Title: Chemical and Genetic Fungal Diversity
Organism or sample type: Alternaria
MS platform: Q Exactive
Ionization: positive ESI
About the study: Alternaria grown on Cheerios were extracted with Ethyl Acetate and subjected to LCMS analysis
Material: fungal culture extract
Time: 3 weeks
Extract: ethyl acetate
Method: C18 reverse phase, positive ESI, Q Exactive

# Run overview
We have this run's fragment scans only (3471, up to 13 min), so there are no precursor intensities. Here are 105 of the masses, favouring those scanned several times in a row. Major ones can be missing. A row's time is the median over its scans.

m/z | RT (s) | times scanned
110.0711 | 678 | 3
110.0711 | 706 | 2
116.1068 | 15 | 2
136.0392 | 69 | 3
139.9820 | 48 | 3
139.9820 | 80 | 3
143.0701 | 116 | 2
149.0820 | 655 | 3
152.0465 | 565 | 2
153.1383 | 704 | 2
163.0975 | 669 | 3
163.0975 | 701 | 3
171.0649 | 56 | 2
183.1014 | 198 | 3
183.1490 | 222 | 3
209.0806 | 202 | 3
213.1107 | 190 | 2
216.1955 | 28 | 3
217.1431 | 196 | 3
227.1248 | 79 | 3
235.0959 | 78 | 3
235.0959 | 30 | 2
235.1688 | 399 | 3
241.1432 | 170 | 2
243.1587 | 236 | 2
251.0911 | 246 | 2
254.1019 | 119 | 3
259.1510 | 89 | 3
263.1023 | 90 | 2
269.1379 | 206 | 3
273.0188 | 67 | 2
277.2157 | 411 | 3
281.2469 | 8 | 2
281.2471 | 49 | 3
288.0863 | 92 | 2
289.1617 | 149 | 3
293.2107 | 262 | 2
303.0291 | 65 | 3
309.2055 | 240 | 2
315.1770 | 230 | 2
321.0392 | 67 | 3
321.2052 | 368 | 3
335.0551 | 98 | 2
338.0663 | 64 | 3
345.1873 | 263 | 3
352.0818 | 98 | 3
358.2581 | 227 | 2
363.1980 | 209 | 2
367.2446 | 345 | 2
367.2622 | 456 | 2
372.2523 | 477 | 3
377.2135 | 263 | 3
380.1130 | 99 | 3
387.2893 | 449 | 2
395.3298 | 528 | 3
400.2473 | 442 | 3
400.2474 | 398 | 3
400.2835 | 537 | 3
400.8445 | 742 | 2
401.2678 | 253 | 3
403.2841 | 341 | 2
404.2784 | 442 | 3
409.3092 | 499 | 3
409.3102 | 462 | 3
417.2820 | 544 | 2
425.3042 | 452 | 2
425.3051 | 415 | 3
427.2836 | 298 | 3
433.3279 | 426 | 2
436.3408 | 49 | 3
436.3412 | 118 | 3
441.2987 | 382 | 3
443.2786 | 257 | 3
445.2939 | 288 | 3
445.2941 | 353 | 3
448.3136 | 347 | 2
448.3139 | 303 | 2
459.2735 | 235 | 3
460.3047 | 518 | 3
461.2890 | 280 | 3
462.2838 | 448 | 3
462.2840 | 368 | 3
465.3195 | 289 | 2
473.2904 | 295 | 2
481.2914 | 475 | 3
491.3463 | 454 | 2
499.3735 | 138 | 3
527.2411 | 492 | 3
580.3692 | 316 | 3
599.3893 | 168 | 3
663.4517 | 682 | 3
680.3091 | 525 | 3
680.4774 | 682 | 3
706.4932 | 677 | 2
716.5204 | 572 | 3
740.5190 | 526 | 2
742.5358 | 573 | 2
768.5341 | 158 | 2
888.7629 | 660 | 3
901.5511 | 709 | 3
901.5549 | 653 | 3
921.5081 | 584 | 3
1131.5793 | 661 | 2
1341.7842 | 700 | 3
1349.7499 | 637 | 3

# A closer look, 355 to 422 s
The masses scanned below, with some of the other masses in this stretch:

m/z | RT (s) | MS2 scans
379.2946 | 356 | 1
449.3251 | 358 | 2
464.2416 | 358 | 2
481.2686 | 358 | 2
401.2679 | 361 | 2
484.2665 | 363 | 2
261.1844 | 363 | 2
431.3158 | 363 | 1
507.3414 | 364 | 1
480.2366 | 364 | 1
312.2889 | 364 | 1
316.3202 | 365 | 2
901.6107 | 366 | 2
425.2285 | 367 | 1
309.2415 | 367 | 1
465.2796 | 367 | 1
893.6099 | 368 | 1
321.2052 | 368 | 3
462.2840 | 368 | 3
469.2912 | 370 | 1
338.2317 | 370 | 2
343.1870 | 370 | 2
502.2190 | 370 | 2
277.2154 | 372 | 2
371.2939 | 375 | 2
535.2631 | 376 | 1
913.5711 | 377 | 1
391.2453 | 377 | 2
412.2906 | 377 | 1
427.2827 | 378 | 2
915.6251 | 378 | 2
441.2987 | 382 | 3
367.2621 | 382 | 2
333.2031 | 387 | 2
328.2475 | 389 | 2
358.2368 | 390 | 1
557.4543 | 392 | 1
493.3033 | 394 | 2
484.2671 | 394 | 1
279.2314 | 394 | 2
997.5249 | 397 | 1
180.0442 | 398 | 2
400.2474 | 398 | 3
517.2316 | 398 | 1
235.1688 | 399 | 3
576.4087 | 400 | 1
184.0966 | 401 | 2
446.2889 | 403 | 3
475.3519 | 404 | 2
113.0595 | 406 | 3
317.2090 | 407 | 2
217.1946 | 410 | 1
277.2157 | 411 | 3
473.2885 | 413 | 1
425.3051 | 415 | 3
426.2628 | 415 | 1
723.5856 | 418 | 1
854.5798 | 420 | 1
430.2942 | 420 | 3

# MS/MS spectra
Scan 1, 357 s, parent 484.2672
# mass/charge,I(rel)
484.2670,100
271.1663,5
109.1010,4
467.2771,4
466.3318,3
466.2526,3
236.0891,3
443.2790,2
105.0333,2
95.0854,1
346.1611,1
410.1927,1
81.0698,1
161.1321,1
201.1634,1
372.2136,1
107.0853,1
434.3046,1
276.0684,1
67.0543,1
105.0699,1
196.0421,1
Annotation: Likely formula C26H39NO6 ([M+Na]+, ion C26H39NNaO6+). Another ion of the same compound would help confirm this.
Fragment ions:
67.0543: C5H7+
81.0698: C6H9+
95.0854: C7H11+
105.0333: C7H5O+
105.0699: C8H9+
107.0853: C8H11+
109.1010: C8H13+
161.1321: C12H17+
201.1634: C15H21+
236.0891: C10H15NNaO4+
271.1663: C16H24NaO2+
346.1611: C17H25NNaO5+
372.2136: C20H31NNaO4+
410.1927: C22H29NNaO5+
484.2670: precursor

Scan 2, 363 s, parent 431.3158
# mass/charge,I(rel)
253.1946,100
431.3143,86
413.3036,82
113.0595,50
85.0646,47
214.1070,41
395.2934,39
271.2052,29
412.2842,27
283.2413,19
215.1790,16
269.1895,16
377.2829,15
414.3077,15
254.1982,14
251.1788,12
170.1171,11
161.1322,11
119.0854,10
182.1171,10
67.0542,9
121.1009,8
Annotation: Likely formula C27H42O4 ([M+H]+, ion C27H43O4+).
Fragment ions:
67.0542: C5H7+
85.0646: C5H9O+
113.0595: C6H9O2+
119.0854: C9H11+
121.1009: C9H13+
161.1322: C12H17+
215.1790: C16H23+
253.1946: C19H25+
269.1895: C19H25O+
271.2052: C19H27O+
283.2413: C21H31+
377.2829: C27H37O+
395.2934: C27H39O2+
413.3036: C27H41O3+
431.3143: precursor

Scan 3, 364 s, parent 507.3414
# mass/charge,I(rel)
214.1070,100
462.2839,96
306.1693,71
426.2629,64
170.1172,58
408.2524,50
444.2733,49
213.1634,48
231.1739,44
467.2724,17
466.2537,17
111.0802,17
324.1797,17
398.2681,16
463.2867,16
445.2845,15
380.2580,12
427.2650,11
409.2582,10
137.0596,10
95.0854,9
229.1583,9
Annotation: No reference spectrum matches. Candidate ion formulas, none certain: C28H47N2O6+, score 0.65. Assuming C28H47N2O6+: peaks explained: 462.2839 C26H40NO6+, 444.2733 C26H38NO5+, 426.2629 C26H36NO4+, 408.2524 C26H34NO3+, 398.2681 C25H36NO3+, 380.2580 C25H34NO2+, 324.1797 C17H26NO5+, 306.1693 C17H24NO4+, 231.1739 C16H23O+, 229.1583 C16H21O+, 214.1070 C10H16NO4+, 213.1634 C16H21+, 170.1172 C9H16NO2+, 137.0596 C8H9O2+, 111.0802 C7H11O+, 95.0854 C7H11+. Neutral losses: C2H7N to 462.2839.

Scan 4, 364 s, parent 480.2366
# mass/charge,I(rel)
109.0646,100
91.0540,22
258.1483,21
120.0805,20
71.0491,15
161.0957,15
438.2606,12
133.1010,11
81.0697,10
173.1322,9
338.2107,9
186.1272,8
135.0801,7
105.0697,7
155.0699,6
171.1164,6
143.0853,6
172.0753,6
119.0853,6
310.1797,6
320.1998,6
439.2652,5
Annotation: The ion is C28H34NO6+.
Chance of each structure:
0.10 CC1CC=CC2C3OC3(C)C(C)C3C(Cc4ccccc4)NC(=O)C23OC(=O)OCCC(C)(O)C1=O as [M+H-H2O]+
0.07 CC1C=COC(=O)OC23C(O)=NC(Cc4ccccc4)C2C(C)C2(C)OC2C3C=CCC(C)C1=O as [M+H]+
0.83 none of these
Fragment ions:
71.0491: C4H7O+
81.0697: C6H9+
91.0540: C7H7+
105.0697: C8H9+
109.0646: C7H9O+
119.0853: C9H11+
120.0805: C8H10N+
133.1010: C10H13+
135.0801: C9H11O+
143.0853: C11H11+
155.0699: C8H11O3+
161.0957: C11H13O+
171.1164: C13H15+
172.0753: C11H10NO+
173.1322: C13H17+
186.1272: C13H16N+
258.1483: C16H20NO2+
310.1797: C20H24NO2+
320.1998: C22H26NO+
338.2107: C22H28NO2+

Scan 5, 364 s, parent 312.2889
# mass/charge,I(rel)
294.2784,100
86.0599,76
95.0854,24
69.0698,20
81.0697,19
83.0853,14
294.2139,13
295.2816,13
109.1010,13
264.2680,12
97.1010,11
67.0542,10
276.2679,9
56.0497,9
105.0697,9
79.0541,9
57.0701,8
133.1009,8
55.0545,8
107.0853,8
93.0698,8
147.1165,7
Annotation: A weak lead: SPB 19:2;O2, C19H37NO2, [M+H]+.
Fragment ions:
55.0545: C4H7+
56.0497: C3H6N+
57.0701: C4H9+
67.0542: C5H7+
69.0698: C5H9+
79.0541: C6H7+
81.0697: C6H9+
83.0853: C6H11+
86.0599: C4H8NO+
93.0698: C7H9+
95.0854: C7H11+
97.1010: C7H13+
105.0697: C8H9+
107.0853: C8H11+
109.1010: C8H13+
133.1009: C10H13+
147.1165: C11H15+
264.2680: C18H34N+
276.2679: C19H34N+
294.2784: C19H36NO+

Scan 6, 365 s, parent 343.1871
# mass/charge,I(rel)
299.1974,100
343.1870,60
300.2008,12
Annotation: Likely formula C19H28O4 ([M+Na]+, ion C19H28NaO4+).
Fragment ions:
299.1974: C18H28NaO2+
343.1870: precursor

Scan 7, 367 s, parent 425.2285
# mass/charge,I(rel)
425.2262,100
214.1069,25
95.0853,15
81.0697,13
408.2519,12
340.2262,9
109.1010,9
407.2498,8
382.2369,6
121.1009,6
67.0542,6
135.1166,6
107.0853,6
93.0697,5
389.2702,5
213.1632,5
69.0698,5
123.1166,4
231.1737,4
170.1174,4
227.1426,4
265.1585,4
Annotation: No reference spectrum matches. Formula: undetermined. Low-mass fragments fit 170.1174 C9H16NO2+, 135.1166 C10H15+, 123.1166 C9H15+, 121.1009 C9H13+, 109.1010 C8H13+, 107.0853 C8H11+, 95.0853 C7H11+, 93.0697 C7H9+, 81.0697 C6H9+, 69.0698 C5H9+, 67.0542 C5H7+.

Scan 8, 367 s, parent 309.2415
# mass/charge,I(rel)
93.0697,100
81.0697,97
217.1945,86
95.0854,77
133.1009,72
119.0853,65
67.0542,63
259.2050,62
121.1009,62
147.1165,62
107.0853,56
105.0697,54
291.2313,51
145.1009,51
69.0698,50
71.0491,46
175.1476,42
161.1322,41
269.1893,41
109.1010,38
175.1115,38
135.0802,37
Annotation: Likely formula C19H32O3 ([M+H]+, ion C19H33O3+).
Fragment ions:
67.0542: C5H7+
69.0698: C5H9+
71.0491: C4H7O+
81.0697: C6H9+
93.0697: C7H9+
95.0854: C7H11+
105.0697: C8H9+
107.0853: C8H11+
109.1010: C8H13+
119.0853: C9H11+
121.1009: C9H13+
133.1009: C10H13+
135.0802: C9H11O+
145.1009: C11H13+
147.1165: C11H15+
161.1322: C12H17+
175.1476: C13H19+
217.1945: C16H25+
259.2050: C18H27O+
291.2313: C19H31O2+

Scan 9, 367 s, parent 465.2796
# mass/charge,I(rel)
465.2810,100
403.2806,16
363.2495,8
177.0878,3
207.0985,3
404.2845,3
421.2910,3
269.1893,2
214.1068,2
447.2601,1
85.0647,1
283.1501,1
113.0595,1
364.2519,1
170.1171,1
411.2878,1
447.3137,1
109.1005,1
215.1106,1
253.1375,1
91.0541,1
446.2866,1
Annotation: Likely formula C24H42O7 ([M+Na]+, ion C24H42NaO7+). A better scan would help confirm this.
Fragment ions:
85.0647: C5H9O+
91.0541: C7H7+
109.1005: C8H13+
113.0595: C6H9O2+
177.0878: C9H14NaO2+
207.0985: C10H16NaO3+
283.1501: C13H24NaO5+
363.2495: C20H36NaO4+
403.2806: C23H40NaO4+
421.2910: C23H42NaO5+
465.2810: precursor

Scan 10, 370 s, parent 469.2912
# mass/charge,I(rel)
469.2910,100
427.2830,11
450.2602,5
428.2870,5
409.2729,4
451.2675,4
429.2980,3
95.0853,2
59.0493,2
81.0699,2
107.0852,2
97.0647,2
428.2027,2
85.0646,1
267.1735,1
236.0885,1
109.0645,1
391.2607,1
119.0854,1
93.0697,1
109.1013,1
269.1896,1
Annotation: Likely formula C27H42O5 ([M+Na]+, ion C27H42NaO5+).
Fragment ions:
59.0493: C3H7O+
81.0699: C6H9+
85.0646: C5H9O+
93.0697: C7H9+
95.0853: C7H11+
97.0647: C6H9O+
107.0852: C8H11+
109.0645: C7H9O+
109.1013: C8H13+
119.0854: C9H11+
267.1735: C19H23O+
269.1896: C19H25O+
391.2607: C25H36NaO2+
409.2729: C27H37O3+
427.2830: C27H39O4+
469.2910: precursor

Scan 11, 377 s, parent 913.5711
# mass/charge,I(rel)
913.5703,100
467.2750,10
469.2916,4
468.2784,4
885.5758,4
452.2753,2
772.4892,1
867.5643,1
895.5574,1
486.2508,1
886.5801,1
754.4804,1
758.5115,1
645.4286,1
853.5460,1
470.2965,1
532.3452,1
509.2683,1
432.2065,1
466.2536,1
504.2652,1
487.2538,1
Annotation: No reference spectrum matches. Formula: undetermined. Neutral losses: CO to 885.5758, CH2O2 to 867.5643.

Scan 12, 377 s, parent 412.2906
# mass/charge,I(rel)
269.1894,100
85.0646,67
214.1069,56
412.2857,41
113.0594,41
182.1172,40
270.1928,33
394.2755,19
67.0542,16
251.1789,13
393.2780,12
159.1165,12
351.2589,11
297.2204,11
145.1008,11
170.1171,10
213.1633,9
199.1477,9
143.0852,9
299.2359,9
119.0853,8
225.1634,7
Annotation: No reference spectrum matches. Formula: undetermined. Low-mass fragments fit 170.1171 C9H16NO2+, 159.1165 C12H15+, 145.1008 C11H13+, 143.0852 C11H11+, 119.0853 C9H11+, 113.0594 C6H9O2+, 85.0646 C5H9O+, 67.0542 C5H7+.

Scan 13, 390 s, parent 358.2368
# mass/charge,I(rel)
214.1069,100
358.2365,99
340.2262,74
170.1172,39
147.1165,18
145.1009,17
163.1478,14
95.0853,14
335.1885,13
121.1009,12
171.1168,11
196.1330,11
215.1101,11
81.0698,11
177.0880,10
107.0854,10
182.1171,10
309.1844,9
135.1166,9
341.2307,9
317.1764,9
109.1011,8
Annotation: Best ion formula, uncertain: C22H32NO3+. May be an in-source fragment.
Fragment ions:
81.0698: C6H9+
95.0853: C7H11+
107.0854: C8H11+
109.1011: C8H13+
121.1009: C9H13+
135.1166: C10H15+
145.1009: C11H13+
147.1165: C11H15+
163.1478: C12H19+
170.1172: C9H16NO2+
171.1168: C13H15+
182.1171: C10H16NO2+
196.1330: C11H18NO2+
309.1844: C21H25O2+
340.2262: C22H30NO2+
358.2365: precursor

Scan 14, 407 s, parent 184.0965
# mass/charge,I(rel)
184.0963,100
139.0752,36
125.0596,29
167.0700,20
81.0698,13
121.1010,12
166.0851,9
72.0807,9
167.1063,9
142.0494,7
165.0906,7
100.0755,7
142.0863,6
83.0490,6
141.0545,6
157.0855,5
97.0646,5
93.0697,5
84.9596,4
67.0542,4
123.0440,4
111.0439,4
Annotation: Likely formula C9H13NO3 ([M+H]+, ion C9H14NO3+).
Chance of each structure for C9H13NO3 [M+H]+:
0.20 3-Aipta, CC(=O)C1=C(O)C(C(C)C)NC1=O
0.80 none of these
Fragment ions:
67.0542: C5H7+
72.0807: C4H10N+
81.0698: C6H9+
83.0490: C5H7O+
93.0697: C7H9+
97.0646: C6H9O+
100.0755: C5H10NO+
111.0439: C6H7O2+
123.0440: C7H7O2+
125.0596: C7H9O2+
139.0752: C8H11O2+
141.0545: C7H9O3+
142.0494: C6H8NO3+
142.0863: C7H12NO2+
157.0855: C8H13O3+
166.0851: C9H12NO2+
167.0700: C9H11O3+
184.0963: precursor

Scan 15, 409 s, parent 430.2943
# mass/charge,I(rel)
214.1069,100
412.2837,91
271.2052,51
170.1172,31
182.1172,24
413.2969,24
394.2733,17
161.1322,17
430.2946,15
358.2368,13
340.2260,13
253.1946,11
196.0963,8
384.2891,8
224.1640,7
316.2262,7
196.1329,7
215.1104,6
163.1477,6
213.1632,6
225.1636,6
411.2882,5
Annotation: [M+H]+ of C26H39NO4; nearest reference CCC(C)c1c(O)c(C(=O)C2C3C(C)CC(C)CC3C=CC2C2(C)OC2C)c(O)n1C, or a close isomer.
Fragment ions:
161.1322: C12H17+
163.1477: C12H19+
170.1172: C9H16NO2+
182.1172: C10H16NO2+
196.0963: C10H14NO3+
196.1329: C11H18NO2+
213.1632: C16H21+
214.1069: C10H16NO4+
224.1640: C13H22NO2+
225.1636: C17H21+
316.2262: C20H30NO2+
340.2260: C22H30NO2+
358.2368: C22H32NO3+
384.2891: C25H38NO2+
394.2733: C26H36NO2+
412.2837: C26H38NO3+
430.2946: precursor

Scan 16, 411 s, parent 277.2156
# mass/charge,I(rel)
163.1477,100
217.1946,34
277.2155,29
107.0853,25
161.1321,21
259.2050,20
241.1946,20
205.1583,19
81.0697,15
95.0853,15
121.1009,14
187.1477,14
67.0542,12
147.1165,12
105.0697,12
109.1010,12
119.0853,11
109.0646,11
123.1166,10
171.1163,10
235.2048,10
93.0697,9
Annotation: The ion is C18H29O2+.
Fragment ions:
67.0542: C5H7+
81.0697: C6H9+
93.0697: C7H9+
95.0853: C7H11+
105.0697: C8H9+
107.0853: C8H11+
109.0646: C7H9O+
109.1010: C8H13+
119.0853: C9H11+
121.1009: C9H13+
123.1166: C9H15+
147.1165: C11H15+
161.1321: C12H17+
163.1477: C12H19+
187.1477: C14H19+
205.1583: C14H21O+
217.1946: C16H25+
235.2048: C16H27O+
241.1946: C18H25+
259.2050: C18H27O+
277.2155: precursor

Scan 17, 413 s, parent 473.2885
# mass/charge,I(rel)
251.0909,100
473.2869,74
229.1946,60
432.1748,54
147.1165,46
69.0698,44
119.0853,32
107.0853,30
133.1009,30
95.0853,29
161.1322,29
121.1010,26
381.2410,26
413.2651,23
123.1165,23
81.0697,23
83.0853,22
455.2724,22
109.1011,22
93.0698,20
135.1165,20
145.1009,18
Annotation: The ion is C28H41O6+.
Chance of each structure for C28H40O6 [M+H]+:
0.19 Macrocarpal E, CC(C)CC(c1c(O)c(C=O)c(O)c(C=O)c1O)C1CCC(C)C2=CC(C(C)(C)O)CCC21C
0.10 CC(C)CC(=O)c1c(O)c(C=O)c(O)c(CC2(C)CC3C(C2)C(C)(O)CCC2C3C2(C)C)c1O
0.06 CC(C)CC(=O)c1c(O)c(C=O)c(O)c(CC2(C)CCC3C2=CC(C(C)(C)O)CCC3C)c1O
0.06 C=C1CCC(Cc2c(O)c(C=O)c(O)c(C(=O)CC(C)C)c2O)C2(C)CCC(C(C)(C)O)CC12
0.04 CC(C)CC(=O)c1c(O)c(C=O)c(O)c(CC2(C)CCC3C2C2C(CCC3(C)O)C2(C)C)c1O
0.55 none of these
Fragment ions:
69.0698: C5H9+
81.0697: C6H9+
83.0853: C6H11+
93.0698: C7H9+
95.0853: C7H11+
107.0853: C8H11+
109.1011: C8H13+
119.0853: C9H11+
121.1010: C9H13+
123.1165: C9H15+
133.1009: C10H13+
135.1165: C10H15+
145.1009: C11H13+
147.1165: C11H15+
161.1322: C12H17+
229.1946: C17H25+
251.0909: C13H15O5+
381.2410: C25H33O3+
473.2869: precursor

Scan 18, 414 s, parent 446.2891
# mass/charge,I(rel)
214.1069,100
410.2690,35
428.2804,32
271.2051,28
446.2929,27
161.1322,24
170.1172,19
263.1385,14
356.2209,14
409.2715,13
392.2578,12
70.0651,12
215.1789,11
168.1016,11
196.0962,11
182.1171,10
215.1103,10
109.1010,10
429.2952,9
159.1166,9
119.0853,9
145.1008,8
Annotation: Likely formula C26H39NO5 ([M+H]+, ion C26H40NO5+).
Fragment ions:
70.0651: C4H8N+
109.1010: C8H13+
119.0853: C9H11+
145.1008: C11H13+
159.1166: C12H15+
161.1322: C12H17+
168.1016: C9H14NO2+
170.1172: C9H16NO2+
182.1171: C10H16NO2+
196.0962: C10H14NO3+
214.1069: C10H16NO4+
215.1789: C16H23+
271.2051: C19H27O+
356.2209: C22H30NO3+
392.2578: C26H34NO2+
410.2690: C26H36NO3+
428.2804: C26H38NO4+
446.2929: precursor

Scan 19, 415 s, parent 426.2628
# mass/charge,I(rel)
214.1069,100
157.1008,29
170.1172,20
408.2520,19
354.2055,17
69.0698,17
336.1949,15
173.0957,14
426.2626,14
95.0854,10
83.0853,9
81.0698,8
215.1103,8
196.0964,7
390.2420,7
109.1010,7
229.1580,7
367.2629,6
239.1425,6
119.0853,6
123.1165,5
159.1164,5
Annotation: The ion is C26H36NO4+.
Fragment ions:
69.0698: C5H9+
81.0698: C6H9+
83.0853: C6H11+
95.0854: C7H11+
109.1010: C8H13+
119.0853: C9H11+
123.1165: C9H15+
157.1008: C12H13+
159.1164: C12H15+
170.1172: C9H16NO2+
173.0957: C12H13O+
196.0964: C10H14NO3+
214.1069: C10H16NO4+
229.1580: C16H21O+
239.1425: C17H19O+
336.1949: C22H26NO2+
354.2055: C22H28NO3+
367.2629: C25H35O2+
390.2420: C26H32NO2+
408.2520: C26H34NO3+
426.2626: precursor

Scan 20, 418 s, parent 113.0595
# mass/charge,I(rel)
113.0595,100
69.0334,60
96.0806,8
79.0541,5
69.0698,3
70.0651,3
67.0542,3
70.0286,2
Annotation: The ion is C6H9O2+.
Chance of each structure for C6H10O3 [M+H-H2O]+:
0.39 (Hydroxyethyl)methacrylate, C=C(C)C(=O)OCCO
0.61 none of these
Fragment ions:
67.0542: C5H7+
69.0334: C4H5O+
69.0698: C5H9+
113.0595: precursor

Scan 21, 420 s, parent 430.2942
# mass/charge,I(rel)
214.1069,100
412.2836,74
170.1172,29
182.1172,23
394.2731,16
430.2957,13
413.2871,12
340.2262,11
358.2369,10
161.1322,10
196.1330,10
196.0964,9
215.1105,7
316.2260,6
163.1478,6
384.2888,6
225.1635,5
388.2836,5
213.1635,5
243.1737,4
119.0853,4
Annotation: C26H39NO4, [M+H]+, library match (level 2). SMILES CCC(C)c1c(O)c(C(=O)C2C3C(C)CC(C)CC3C=CC2C2(C)OC2C)c(O)n1C.
Fragment ions:
119.0853: C9H11+
161.1322: C12H17+
163.1478: C12H19+
170.1172: C9H16NO2+ (*c1c(O)c(C(C)CC)n(C)c1O)
182.1172: C10H16NO2+
196.0964: C10H14NO3+ (*C(=O)c1c(O)c(C(C)CC)n(C)c1O)
196.1330: C11H18NO2+
213.1635: C16H21+
214.1069: C10H16NO4+
225.1635: C17H21+
243.1737: C17H23O+
316.2260: C20H30NO2+
340.2262: C22H30NO2+
358.2369: C22H32NO3+ (*C1C=CC2CC(C)CC(C)C2C1C(=O)c1c(O)c(C(C)CC)n(C)c1O)
384.2888: C25H38NO2+
388.2836: C24H38NO3+
394.2731: C26H36NO2+
412.2836: C26H38NO3+
430.2957: precursor

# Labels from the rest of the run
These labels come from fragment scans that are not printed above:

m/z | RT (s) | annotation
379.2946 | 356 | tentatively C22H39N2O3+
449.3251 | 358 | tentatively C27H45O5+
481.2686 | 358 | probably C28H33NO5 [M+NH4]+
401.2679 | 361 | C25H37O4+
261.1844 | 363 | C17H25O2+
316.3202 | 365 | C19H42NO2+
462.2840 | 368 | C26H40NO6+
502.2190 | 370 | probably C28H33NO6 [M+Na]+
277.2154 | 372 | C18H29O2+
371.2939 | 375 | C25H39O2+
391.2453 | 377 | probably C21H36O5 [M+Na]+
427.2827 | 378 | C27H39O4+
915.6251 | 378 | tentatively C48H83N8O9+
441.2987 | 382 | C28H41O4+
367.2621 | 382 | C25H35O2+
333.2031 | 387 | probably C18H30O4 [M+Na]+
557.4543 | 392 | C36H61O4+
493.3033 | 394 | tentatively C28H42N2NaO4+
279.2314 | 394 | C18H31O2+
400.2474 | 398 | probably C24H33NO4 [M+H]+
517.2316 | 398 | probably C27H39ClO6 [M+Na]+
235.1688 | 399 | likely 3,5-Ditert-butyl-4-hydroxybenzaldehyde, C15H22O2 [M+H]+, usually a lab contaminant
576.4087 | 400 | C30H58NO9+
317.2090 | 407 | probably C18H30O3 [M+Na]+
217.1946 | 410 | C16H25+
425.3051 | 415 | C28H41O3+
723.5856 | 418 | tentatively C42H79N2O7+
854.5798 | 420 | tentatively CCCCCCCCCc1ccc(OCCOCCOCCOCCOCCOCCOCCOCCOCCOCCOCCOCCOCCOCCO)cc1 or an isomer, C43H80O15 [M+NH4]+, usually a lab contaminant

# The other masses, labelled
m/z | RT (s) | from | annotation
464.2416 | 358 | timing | probably [M+H]+ of the molecule that gives 481.2686 (C28H33NO5)
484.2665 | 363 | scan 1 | probably C26H39NO6 [M+Na]+
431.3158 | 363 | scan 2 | probably C27H42O4 [M+H]+
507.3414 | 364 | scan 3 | unassigned
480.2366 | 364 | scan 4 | C28H34NO6+
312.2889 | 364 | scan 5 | tentatively SPB 19:2;O2, C19H37NO2 [M+H]+
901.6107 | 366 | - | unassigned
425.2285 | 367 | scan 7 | unassigned
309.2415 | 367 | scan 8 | probably C19H32O3 [M+H]+
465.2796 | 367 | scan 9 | probably C24H42O7 [M+Na]+
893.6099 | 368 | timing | probably [2M+H]+ of the molecule that gives 469.2912 (C27H42O5)
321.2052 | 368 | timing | probably [M+H]+ of the molecule that gives 343.1870 (C19H28O4)
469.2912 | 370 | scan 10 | probably C27H42O5 [M+Na]+
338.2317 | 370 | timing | probably [M+NH4]+ of the molecule that gives 343.1870 (C19H28O4)
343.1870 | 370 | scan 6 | probably C19H28O4 [M+Na]+
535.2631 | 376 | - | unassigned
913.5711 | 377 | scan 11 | unassigned
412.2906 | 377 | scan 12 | unassigned
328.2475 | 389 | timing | probably [M+NH4]+ of the molecule that gives 333.2031 (C18H30O4)
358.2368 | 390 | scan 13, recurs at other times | tentatively C22H32NO3+ (perhaps background, or a peak's tail)
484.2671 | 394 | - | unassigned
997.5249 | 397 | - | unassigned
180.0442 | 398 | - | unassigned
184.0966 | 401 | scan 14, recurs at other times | probably C9H13NO3 [M+H]+ (perhaps background, or a peak's tail)
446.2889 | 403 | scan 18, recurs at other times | probably C26H39NO5 [M+H]+ (perhaps background, or a peak's tail)
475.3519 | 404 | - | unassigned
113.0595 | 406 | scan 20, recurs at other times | C6H9O2+ (perhaps background, or a peak's tail)
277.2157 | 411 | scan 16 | C18H29O2+
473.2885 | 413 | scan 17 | C28H41O6+
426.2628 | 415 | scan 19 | C26H36NO4+
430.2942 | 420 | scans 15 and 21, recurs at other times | putatively CCC(C)c1c(O)c(C(=O)C2C3C(C)CC(C)CC3C=CC2C2(C)OC2C)c(O)n1C, C26H39NO4 [M+H]+ (perhaps background, or a peak's tail)

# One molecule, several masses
- At 358 s, 2 masses probably come from one molecule, C28H33NO5: 481.2686 [M+NH4]+ and 464.2416 [M+H]+.
- At 370 s, 2 masses probably come from one molecule, C27H42O5: 469.2912 [M+Na]+ and 893.6099 [2M+H]+.
- At 370 s, 3 masses probably come from one molecule, C19H28O4: 343.1870 [M+Na]+, 321.2052 [M+H]+ and 338.2317 [M+NH4]+.
- At 387 s, 2 masses probably come from one molecule, C18H30O4: 333.2031 [M+Na]+ and 328.2475 [M+NH4]+.